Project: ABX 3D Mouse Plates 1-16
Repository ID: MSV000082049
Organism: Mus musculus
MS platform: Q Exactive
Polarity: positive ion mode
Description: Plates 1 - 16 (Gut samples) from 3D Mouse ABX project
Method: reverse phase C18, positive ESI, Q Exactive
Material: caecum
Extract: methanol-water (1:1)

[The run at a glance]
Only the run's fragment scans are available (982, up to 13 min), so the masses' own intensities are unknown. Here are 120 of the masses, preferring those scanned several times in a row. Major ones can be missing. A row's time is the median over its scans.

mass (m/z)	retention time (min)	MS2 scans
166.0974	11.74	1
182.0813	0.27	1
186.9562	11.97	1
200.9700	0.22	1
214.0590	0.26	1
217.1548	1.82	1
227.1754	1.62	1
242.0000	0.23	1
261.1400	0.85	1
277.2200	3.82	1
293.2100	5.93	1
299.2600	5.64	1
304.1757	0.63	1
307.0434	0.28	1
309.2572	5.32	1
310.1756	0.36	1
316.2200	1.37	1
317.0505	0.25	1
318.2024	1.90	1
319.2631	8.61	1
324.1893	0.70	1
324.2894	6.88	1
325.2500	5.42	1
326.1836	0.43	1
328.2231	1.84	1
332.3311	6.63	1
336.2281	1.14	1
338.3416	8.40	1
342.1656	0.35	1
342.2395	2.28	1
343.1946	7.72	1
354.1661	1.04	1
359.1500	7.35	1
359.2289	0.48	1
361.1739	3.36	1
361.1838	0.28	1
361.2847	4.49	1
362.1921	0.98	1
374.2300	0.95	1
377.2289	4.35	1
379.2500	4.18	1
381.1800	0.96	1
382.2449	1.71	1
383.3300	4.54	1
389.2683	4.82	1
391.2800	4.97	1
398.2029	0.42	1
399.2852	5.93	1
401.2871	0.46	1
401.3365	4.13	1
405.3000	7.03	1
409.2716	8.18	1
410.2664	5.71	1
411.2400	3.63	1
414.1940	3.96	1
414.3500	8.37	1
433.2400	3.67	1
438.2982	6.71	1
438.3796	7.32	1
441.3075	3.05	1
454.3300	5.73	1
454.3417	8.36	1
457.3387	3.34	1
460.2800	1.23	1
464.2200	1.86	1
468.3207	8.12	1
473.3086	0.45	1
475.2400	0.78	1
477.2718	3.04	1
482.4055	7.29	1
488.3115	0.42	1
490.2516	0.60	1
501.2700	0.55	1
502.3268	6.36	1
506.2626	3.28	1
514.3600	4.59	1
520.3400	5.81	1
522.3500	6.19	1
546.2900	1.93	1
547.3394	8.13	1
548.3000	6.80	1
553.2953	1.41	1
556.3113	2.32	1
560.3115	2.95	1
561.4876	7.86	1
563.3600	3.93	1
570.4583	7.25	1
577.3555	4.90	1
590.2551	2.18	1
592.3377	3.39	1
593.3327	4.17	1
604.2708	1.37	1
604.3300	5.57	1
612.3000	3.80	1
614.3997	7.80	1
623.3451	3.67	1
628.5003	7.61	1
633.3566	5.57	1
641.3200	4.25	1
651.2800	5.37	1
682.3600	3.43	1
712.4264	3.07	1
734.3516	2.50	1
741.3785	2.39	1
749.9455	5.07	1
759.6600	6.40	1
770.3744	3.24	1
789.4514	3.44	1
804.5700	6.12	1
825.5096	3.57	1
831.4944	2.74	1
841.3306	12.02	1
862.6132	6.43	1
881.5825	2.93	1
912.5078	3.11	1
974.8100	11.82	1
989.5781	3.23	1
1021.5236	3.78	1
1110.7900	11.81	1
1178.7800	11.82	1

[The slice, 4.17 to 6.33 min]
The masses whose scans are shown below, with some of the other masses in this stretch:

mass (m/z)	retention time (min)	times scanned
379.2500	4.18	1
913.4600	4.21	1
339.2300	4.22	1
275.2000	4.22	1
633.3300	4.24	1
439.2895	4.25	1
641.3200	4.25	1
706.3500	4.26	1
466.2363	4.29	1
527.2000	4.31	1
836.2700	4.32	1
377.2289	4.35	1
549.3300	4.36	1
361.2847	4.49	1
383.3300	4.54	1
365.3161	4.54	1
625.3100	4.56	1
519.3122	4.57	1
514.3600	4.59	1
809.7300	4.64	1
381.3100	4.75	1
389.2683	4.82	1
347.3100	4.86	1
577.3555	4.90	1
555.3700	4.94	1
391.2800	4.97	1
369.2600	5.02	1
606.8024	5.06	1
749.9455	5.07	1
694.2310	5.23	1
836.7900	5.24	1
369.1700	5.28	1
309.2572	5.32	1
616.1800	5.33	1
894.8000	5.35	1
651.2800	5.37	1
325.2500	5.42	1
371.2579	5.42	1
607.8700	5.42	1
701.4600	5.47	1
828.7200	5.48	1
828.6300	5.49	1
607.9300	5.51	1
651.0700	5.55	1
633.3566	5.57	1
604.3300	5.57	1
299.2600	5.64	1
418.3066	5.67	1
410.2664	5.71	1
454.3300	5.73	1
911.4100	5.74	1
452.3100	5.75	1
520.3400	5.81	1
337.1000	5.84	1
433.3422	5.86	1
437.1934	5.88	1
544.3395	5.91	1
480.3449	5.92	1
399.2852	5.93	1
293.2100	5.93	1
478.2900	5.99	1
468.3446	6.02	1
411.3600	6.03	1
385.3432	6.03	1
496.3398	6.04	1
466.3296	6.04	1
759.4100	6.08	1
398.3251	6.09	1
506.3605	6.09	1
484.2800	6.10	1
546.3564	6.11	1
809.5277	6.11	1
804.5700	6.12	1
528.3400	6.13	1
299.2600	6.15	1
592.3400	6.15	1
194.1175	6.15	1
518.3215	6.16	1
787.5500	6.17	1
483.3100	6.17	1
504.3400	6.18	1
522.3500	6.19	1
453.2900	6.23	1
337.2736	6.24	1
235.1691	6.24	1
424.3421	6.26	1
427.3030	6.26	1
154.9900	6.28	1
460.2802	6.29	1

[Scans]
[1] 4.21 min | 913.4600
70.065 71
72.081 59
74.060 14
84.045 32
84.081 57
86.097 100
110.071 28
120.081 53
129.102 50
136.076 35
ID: Small ions: 136.076 C8H10NO+, 120.081 C8H10N+, 110.071 C5H8N3+, 86.097 C5H12N+, 84.081 C5H10N+, 84.045 C4H6NO+, 74.060 C3H8NO+, 72.081 C4H10N+, 70.065 C4H8N+. Commonly read as 136.076 (tyrosine immonium), 120.081 (phenylalanine immonium), 110.071 (histidine immonium), though other structures fit.

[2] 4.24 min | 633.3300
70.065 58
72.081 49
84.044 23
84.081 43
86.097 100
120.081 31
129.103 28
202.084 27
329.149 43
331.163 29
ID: Small ions: 120.081 C8H10N+, 86.097 C5H12N+, 84.081 C5H10N+, 84.044 C4H6NO+, 72.081 C4H10N+, 70.065 C4H8N+. Commonly read as 120.081 (phenylalanine immonium), 86.097 (leucine or isoleucine immonium), 84.081 (lysine or pipecolate immonium), though other structures fit.

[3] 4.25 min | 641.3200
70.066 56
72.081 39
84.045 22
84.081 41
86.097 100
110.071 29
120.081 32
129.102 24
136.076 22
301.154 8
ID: Small ions: 136.076 C8H10NO+, 120.081 C8H10N+, 110.071 C5H8N3+, 86.097 C5H12N+, 84.081 C5H10N+, 84.045 C4H6NO+, 72.081 C4H10N+, 70.066 C4H8N+. Commonly read as 136.076 (tyrosine immonium), 120.081 (phenylalanine immonium), 110.071 (histidine immonium), though other structures fit.

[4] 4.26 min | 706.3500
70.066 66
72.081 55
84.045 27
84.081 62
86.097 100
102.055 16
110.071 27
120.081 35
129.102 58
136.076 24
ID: Small ions: 136.076 C8H10NO+, 120.081 C8H10N+, 110.071 C5H8N3+, 102.055 C4H8NO2+, 86.097 C5H12N+, 84.081 C5H10N+, 84.045 C4H6NO+, 72.081 C4H10N+, 70.066 C4H8N+. Commonly read as 136.076 (tyrosine immonium), 120.081 (phenylalanine immonium), 110.071 (histidine immonium), though other structures fit.

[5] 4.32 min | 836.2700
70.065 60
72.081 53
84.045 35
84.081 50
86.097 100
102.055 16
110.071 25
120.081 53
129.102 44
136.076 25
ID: Small ions: 136.076 C8H10NO+, 120.081 C8H10N+, 110.071 C5H8N3+, 102.055 C4H8NO2+, 86.097 C5H12N+, 84.081 C5H10N+, 84.045 C4H6NO+, 72.081 C4H10N+, 70.065 C4H8N+. Commonly read as 136.076 (tyrosine immonium), 120.081 (phenylalanine immonium), 110.071 (histidine immonium), though other structures fit.

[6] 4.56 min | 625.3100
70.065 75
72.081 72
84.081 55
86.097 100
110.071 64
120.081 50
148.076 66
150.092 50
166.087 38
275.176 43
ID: Small ions: 150.092 C9H12NO+, 120.081 C8H10N+, 110.071 C5H8N3+, 86.097 C5H12N+, 84.081 C5H10N+, 72.081 C4H10N+, 70.065 C4H8N+. Commonly read as 120.081 (phenylalanine immonium), 110.071 (histidine immonium), 86.097 (leucine or isoleucine immonium), though other structures fit.

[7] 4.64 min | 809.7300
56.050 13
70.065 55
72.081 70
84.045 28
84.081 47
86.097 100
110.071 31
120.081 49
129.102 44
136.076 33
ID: Small ions: 136.076 C8H10NO+, 120.081 C8H10N+, 110.071 C5H8N3+, 86.097 C5H12N+, 84.081 C5H10N+, 84.045 C4H6NO+, 72.081 C4H10N+, 70.065 C4H8N+, 56.050 C3H6N+. Commonly read as 136.076 (tyrosine immonium), 120.081 (phenylalanine immonium), 110.071 (histidine immonium), though other structures fit.

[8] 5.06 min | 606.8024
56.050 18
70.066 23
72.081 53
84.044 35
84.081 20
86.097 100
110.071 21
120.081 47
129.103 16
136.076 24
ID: Small ions: 136.076 C8H10NO+, 120.081 C8H10N+, 110.071 C5H8N3+, 86.097 C5H12N+, 84.081 C5H10N+, 84.044 C4H6NO+, 72.081 C4H10N+, 70.066 C4H8N+, 56.050 C3H6N+. Commonly read as 136.076 (tyrosine immonium), 120.081 (phenylalanine immonium), 110.071 (histidine immonium), though other structures fit.

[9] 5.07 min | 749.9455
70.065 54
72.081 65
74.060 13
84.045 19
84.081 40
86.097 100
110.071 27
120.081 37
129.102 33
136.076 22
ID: Small ions: 136.076 C8H10NO+, 120.081 C8H10N+, 110.071 C5H8N3+, 86.097 C5H12N+, 84.081 C5H10N+, 84.045 C4H6NO+, 74.060 C3H8NO+, 72.081 C4H10N+, 70.065 C4H8N+. Commonly read as 136.076 (tyrosine immonium), 120.081 (phenylalanine immonium), 110.071 (histidine immonium), though other structures fit.

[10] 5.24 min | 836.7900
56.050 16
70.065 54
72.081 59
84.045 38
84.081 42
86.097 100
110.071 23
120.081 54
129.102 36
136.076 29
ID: Small ions: 136.076 C8H10NO+, 120.081 C8H10N+, 110.071 C5H8N3+, 86.097 C5H12N+, 84.081 C5H10N+, 84.045 C4H6NO+, 72.081 C4H10N+, 70.065 C4H8N+, 56.050 C3H6N+. Commonly read as 136.076 (tyrosine immonium), 120.081 (phenylalanine immonium), 110.071 (histidine immonium), though other structures fit.

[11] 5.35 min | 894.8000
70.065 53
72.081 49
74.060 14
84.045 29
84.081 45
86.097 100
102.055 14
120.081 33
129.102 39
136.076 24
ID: Small ions: 136.076 C8H10NO+, 120.081 C8H10N+, 102.055 C4H8NO2+, 86.097 C5H12N+, 84.081 C5H10N+, 84.045 C4H6NO+, 74.060 C3H8NO+, 72.081 C4H10N+, 70.065 C4H8N+. Commonly read as 136.076 (tyrosine immonium), 120.081 (phenylalanine immonium), 86.097 (leucine or isoleucine immonium), though other structures fit.

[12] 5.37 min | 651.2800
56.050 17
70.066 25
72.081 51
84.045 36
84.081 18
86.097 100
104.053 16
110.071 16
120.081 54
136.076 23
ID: Small ions: 136.076 C8H10NO+, 120.081 C8H10N+, 110.071 C5H8N3+, 86.097 C5H12N+, 84.081 C5H10N+, 84.045 C4H6NO+, 72.081 C4H10N+, 70.066 C4H8N+, 56.050 C3H6N+. Commonly read as 136.076 (tyrosine immonium), 120.081 (phenylalanine immonium), 110.071 (histidine immonium), though other structures fit.

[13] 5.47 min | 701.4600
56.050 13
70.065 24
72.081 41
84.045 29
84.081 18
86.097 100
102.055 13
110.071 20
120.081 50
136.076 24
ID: Formula candidates: C37H61N6O7+, score 0.10. Small ions: 136.076 C8H10NO+, 120.081 C8H10N+, 110.071 C5H8N3+, 102.055 C4H8NO2+, 86.097 C5H12N+, 84.081 C5H10N+, 84.045 C4H6NO+, 72.081 C4H10N+, 70.065 C4H8N+, 56.050 C3H6N+. Commonly read as 136.076 (tyrosine immonium), 120.081 (phenylalanine immonium), 110.071 (histidine immonium), though other structures fit.

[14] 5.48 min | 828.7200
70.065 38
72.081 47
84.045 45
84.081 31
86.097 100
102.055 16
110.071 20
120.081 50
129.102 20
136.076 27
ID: Small ions: 136.076 C8H10NO+, 120.081 C8H10N+, 110.071 C5H8N3+, 102.055 C4H8NO2+, 86.097 C5H12N+, 84.081 C5H10N+, 84.045 C4H6NO+, 72.081 C4H10N+, 70.065 C4H8N+. Commonly read as 136.076 (tyrosine immonium), 120.081 (phenylalanine immonium), 110.071 (histidine immonium), though other structures fit.

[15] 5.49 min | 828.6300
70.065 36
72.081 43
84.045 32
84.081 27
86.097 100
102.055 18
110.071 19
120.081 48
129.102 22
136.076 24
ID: Small ions: 136.076 C8H10NO+, 120.081 C8H10N+, 110.071 C5H8N3+, 102.055 C4H8NO2+, 86.097 C5H12N+, 84.081 C5H10N+, 84.045 C4H6NO+, 72.081 C4H10N+, 70.065 C4H8N+. Commonly read as 136.076 (tyrosine immonium), 120.081 (phenylalanine immonium), 110.071 (histidine immonium), though other structures fit.

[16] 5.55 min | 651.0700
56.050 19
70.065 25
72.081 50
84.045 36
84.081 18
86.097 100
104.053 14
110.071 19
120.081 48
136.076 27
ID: Small ions: 136.076 C8H10NO+, 120.081 C8H10N+, 110.071 C5H8N3+, 86.097 C5H12N+, 84.081 C5H10N+, 84.045 C4H6NO+, 72.081 C4H10N+, 70.065 C4H8N+, 56.050 C3H6N+. Commonly read as 136.076 (tyrosine immonium), 120.081 (phenylalanine immonium), 110.071 (histidine immonium), though other structures fit.

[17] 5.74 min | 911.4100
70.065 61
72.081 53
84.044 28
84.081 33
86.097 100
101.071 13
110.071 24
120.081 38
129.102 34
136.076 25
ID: Small ions: 136.076 C8H10NO+, 120.081 C8H10N+, 110.071 C5H8N3+, 101.071 C4H9N2O+, 86.097 C5H12N+, 84.081 C5H10N+, 84.044 C4H6NO+, 72.081 C4H10N+, 70.065 C4H8N+. Commonly read as 136.076 (tyrosine immonium), 120.081 (phenylalanine immonium), 110.071 (histidine immonium), though other structures fit.

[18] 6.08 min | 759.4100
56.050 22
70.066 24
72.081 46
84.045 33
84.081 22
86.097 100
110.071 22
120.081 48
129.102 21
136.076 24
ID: Small ions: 136.076 C8H10NO+, 120.081 C8H10N+, 110.071 C5H8N3+, 86.097 C5H12N+, 84.081 C5H10N+, 84.045 C4H6NO+, 72.081 C4H10N+, 70.066 C4H8N+, 56.050 C3H6N+. Commonly read as 136.076 (tyrosine immonium), 120.081 (phenylalanine immonium), 110.071 (histidine immonium), though other structures fit.

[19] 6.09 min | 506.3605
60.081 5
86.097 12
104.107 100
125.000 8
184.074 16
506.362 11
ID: Likely the lipid LPC O-18:2 (C26H52NO6P, [M+H]+).
Peak formulas, by exact mass:
  m/z 506.362 C26H53NO6P+ (precursor)
  m/z 184.074 C5H15NO4P+
  m/z 125.000 C2H6O4P+
  m/z 104.107 C5H14NO+
  m/z 86.097 C5H12N+
  m/z 60.081 C3H10N+

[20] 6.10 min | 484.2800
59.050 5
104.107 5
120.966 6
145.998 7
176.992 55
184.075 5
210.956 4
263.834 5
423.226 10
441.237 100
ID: A weak lead: LPE O-18:3, C23H44NO6P, [M+Na]+.
Peak formulas, by exact mass:
  m/z 441.237 C21H39NaO6P+
  m/z 423.226 C21H37NaO5P+
  m/z 176.992 C3H7NaO5P+
  m/z 145.998 C2H6NNaO3P+
  m/z 104.107 C5H14NO+
  m/z 59.050 C3H7O+

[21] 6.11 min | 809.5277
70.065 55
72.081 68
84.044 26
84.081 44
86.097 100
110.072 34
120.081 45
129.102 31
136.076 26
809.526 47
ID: Ion formula probably C46H78N2NaO4S2+. Another ion of the same compound would help confirm this.
Peak formulas, by exact mass:
  m/z 809.526 C46H78N2NaO4S2+ (precursor)
  m/z 136.076 C8H10NO+
  m/z 120.081 C8H10N+
  m/z 86.097 C5H12N+
  m/z 84.081 C5H10N+
  m/z 84.044 C4H6NO+
  m/z 72.081 C4H10N+
  m/z 70.065 C4H8N+

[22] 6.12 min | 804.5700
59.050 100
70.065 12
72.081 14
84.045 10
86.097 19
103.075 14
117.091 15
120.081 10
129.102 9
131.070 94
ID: Ion formula probably C39H82NO15+.
Ranked candidates for C39H78O15 [M+NH4]+:
  CC(O)COC(C)COC(C)COC(C)COC(C)COC(C)COC(C)COC(C)COC(C)COC(C)COC(C)COC(C)COC(C)C(=O)O (in silico) (11%)
  CC(O)COC(C)COC(C)COC(C)COC(C)COC(C)COC(C)COC(C)COC(C)COC(C)COC(C)COC(C)COCCC(=O)O (6%)
  none of these (83%)
Peak formulas, by exact mass:
  m/z 131.070 C6H11O3+
  m/z 117.091 C6H13O2+
  m/z 103.075 C5H11O2+
  m/z 59.050 C3H7O+

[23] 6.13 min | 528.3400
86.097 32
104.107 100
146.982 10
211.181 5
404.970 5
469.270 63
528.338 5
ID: Likely the lipid LPC O-18:2 (C26H52NO6P, [M+Na]+).
Peak formulas, by exact mass:
  m/z 528.338 C26H52NNaO6P+ (precursor)
  m/z 469.270 C23H43NaO6P+
  m/z 146.982 C2H5NaO4P+
  m/z 104.107 C5H14NO+
  m/z 86.097 C5H12N+

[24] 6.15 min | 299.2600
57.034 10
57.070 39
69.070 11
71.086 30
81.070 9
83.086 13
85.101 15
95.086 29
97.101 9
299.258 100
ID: Small ions: 97.101 C7H13+, 95.086 C7H11+, 85.101 C6H13+, 83.086 C6H11+, 81.070 C6H9+, 71.086 C5H11+, 69.070 C5H9+, 57.070 C4H9+, 57.034 C3H5O+.

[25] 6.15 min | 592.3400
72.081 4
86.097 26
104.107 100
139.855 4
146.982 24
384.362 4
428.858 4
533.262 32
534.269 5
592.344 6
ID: A weak lead: LPC 22:5, C30H52NO7P, [M+Na]+.
Peak formulas, by exact mass:
  m/z 592.344 C30H52NNaO7P+ (precursor)
  m/z 146.982 C2H5NaO4P+
  m/z 104.107 C5H14NO+
  m/z 86.097 C5H12N+
  m/z 72.081 C4H10N+

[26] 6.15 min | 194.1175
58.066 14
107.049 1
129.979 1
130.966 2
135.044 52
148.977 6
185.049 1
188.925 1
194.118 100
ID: Tentatively (4-carboxyphenyl)methyl-trimethylazanium, C[N+](C)(C)Cc1ccc(C(=O)O)cc1 (C11H16NO2, [M]+).
Ranked candidates for C11H16NO2 [M]+:
  (4-carboxyphenyl)methyl-trimethylazanium, C[N+](C)(C)Cc1ccc(C(=O)O)cc1 (57%)
  (3-carboxyphenyl)methyl-trimethylazanium, C[N+](C)(C)Cc1cccc(C(=O)O)c1 (6%)
  none of these (37%)
Peak formulas, by exact mass:
  m/z 194.118 C11H16NO2+ (precursor)
  m/z 135.044 C8H7O2+
  m/z 58.066 C3H8N+

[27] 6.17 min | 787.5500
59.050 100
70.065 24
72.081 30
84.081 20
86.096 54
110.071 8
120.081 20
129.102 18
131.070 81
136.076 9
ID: Small ions: 136.076 C8H10NO+, 131.070 C6H11O3+, 120.081 C8H10N+, 110.071 C5H8N3+, 86.096 C5H12N+, 84.081 C5H10N+, 72.081 C4H10N+, 70.065 C4H8N+, 59.050 C3H7O+. Commonly read as 120.081 (phenylalanine immonium), 86.096 (leucine or isoleucine immonium), 84.081 (lysine or pipecolate immonium), though other structures fit.

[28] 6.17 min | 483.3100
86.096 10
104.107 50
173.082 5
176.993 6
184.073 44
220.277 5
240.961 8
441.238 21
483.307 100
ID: Small ions: 173.082 C9H9N4+, 104.107 C5H14NO+, 86.096 C5H12N+. Commonly read as 104.107 (choline), though other structures fit.

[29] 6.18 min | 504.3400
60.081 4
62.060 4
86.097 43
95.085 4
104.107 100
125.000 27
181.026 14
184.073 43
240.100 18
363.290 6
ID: Formula candidates: C26H47N3NaO5+, score 0.13. Small ions: 104.107 C5H14NO+, 86.097 C5H12N+. Commonly read as 104.107 (choline), though other structures fit.

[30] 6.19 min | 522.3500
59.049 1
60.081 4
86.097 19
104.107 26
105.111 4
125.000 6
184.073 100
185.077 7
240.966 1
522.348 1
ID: Small ions: 104.107 C5H14NO+, 86.097 C5H12N+. Commonly read as 104.107 (choline), though other structures fit.

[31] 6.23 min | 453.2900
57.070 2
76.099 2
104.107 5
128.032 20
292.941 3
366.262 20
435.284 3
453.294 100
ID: Small ions: 104.107 C5H14NO+, 57.070 C4H9+. Commonly read as 104.107 (choline), though other structures fit.

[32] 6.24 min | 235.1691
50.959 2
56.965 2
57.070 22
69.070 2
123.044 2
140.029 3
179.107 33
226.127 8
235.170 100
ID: [M+H]+ of C15H22O2, probably 3,5-Ditert-butyl-4-hydroxybenzaldehyde, CC(C)(C)c1cc(C=O)cc(C(C)(C)C)c1O.
Ranked candidates for C15H22O2 [M+H]+:
  3,5-Ditert-butyl-4-hydroxybenzaldehyde, CC(C)(C)c1cc(C=O)cc(C(C)(C)C)c1O (87%)
  3,5-Di-tert-butylsalicylaldehyde, CC(C)(C)c1cc(C=O)c(O)c(C(C)(C)C)c1 (6%)
  none of these (7%)
Peak formulas, by exact mass:
  m/z 235.170 C15H23O2+ (precursor)
  m/z 179.107 C11H15O2+
  m/z 123.044 C7H7O2+
  m/z 69.070 C5H9+
  m/z 57.070 C4H9+

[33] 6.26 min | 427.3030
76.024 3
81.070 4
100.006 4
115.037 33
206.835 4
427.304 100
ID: Ion formula probably C22H44NaO6+.
Ranked candidates for C22H44O6 [M+Na]+:
  2-hexadecoxy-6-(hydroxymethyl)oxane-3,4,5-triol, CCCCCCCCCCCCCCCCOC1OC(CO)C(O)C(O)C1O (24%)
  none of these (76%)
Peak formulas, by exact mass:
  m/z 427.304 C22H44NaO6+ (precursor)
  m/z 115.037 C3H8NaO3+
  m/z 81.070 C6H9+

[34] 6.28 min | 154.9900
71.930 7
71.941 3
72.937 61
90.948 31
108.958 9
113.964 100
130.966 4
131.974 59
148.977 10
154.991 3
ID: Reads as inorganic or metal-containing ion.

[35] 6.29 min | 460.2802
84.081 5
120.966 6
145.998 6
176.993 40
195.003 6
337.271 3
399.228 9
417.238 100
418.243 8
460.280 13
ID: A weak lead: LPE O-16:1, C21H44NO6P, [M+Na]+.
Peak formulas, by exact mass:
  m/z 460.280 C21H44NNaO6P+ (precursor)
  m/z 417.238 C19H39NaO6P+
  m/z 399.228 C19H37NaO5P+
  m/z 195.003 C3H9NaO6P+
  m/z 176.993 C3H7NaO5P+
  m/z 145.998 C2H6NNaO3P+
  m/z 84.081 C5H10N+

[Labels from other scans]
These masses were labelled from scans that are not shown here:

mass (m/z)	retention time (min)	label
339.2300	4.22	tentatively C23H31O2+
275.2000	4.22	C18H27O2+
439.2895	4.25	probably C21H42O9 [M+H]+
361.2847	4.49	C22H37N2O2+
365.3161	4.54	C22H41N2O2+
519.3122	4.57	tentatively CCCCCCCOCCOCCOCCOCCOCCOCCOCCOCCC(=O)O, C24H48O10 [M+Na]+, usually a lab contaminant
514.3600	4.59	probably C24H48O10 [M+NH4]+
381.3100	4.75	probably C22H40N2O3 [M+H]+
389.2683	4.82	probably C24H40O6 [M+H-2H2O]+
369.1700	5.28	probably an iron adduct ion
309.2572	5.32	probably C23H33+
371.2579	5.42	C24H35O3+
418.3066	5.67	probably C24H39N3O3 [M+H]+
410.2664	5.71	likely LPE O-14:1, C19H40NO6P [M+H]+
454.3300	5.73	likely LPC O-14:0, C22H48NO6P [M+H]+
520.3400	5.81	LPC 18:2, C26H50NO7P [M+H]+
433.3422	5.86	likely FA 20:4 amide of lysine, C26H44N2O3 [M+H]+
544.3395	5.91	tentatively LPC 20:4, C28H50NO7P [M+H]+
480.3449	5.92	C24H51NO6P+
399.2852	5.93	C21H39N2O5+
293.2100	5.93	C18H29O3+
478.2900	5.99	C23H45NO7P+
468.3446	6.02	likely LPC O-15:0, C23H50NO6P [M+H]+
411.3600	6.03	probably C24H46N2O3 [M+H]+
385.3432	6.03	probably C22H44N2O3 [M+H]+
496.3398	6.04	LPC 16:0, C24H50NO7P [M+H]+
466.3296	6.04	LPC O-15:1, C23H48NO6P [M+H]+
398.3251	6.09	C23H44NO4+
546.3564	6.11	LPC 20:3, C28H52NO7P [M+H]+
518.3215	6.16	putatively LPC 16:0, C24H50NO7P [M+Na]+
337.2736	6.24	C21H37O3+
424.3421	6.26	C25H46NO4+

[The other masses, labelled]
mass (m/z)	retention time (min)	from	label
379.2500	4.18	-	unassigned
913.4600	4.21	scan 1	unassigned
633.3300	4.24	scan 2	unassigned
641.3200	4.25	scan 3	unassigned
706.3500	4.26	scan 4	unassigned
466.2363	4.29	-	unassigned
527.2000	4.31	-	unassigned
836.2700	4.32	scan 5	unassigned
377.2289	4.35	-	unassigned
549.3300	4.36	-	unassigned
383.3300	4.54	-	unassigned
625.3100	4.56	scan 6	unassigned
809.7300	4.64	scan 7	unassigned
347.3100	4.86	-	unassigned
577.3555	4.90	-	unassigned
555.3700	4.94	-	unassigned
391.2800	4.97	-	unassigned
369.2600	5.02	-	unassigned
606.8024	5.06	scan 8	unassigned
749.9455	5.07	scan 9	unassigned
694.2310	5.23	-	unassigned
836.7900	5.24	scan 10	unassigned
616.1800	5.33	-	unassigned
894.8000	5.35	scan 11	unassigned
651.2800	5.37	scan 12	unassigned
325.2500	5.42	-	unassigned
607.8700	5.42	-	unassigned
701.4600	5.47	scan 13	unassigned
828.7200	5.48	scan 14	unassigned
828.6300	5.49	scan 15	unassigned
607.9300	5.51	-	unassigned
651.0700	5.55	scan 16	unassigned
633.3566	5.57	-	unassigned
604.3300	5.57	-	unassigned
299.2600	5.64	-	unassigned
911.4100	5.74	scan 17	unassigned
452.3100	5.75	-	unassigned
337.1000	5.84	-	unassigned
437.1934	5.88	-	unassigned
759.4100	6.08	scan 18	unassigned
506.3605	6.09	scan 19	likely LPC O-18:2, C26H52NO6P [M+H]+
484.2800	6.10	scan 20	tentatively LPE O-18:3, C23H44NO6P [M+Na]+
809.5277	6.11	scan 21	tentatively C46H78N2NaO4S2+
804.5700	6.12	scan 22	tentatively C39H82NO15+
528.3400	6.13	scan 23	likely LPC O-18:2, C26H52NO6P [M+Na]+
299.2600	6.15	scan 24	unassigned
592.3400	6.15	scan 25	tentatively LPC 22:5, C30H52NO7P [M+Na]+
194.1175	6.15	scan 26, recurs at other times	tentatively (4-carboxyphenyl)methyl-trimethylazanium, C11H16NO2 [M]+, usually a lab contaminant (perhaps background, or a peak's tail)
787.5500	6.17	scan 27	unassigned
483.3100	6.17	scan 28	unassigned
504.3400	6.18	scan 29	unassigned
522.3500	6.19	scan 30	unassigned
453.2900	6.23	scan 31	unassigned
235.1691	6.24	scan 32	likely 3,5-Ditert-butyl-4-hydroxybenzaldehyde, C15H22O2 [M+H]+, usually a lab contaminant
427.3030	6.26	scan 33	tentatively C22H44NaO6+
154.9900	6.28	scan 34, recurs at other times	probably an inorganic or metal-containing ion (perhaps background, or a peak's tail)
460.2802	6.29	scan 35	tentatively LPE O-16:1, C21H44NO6P [M+Na]+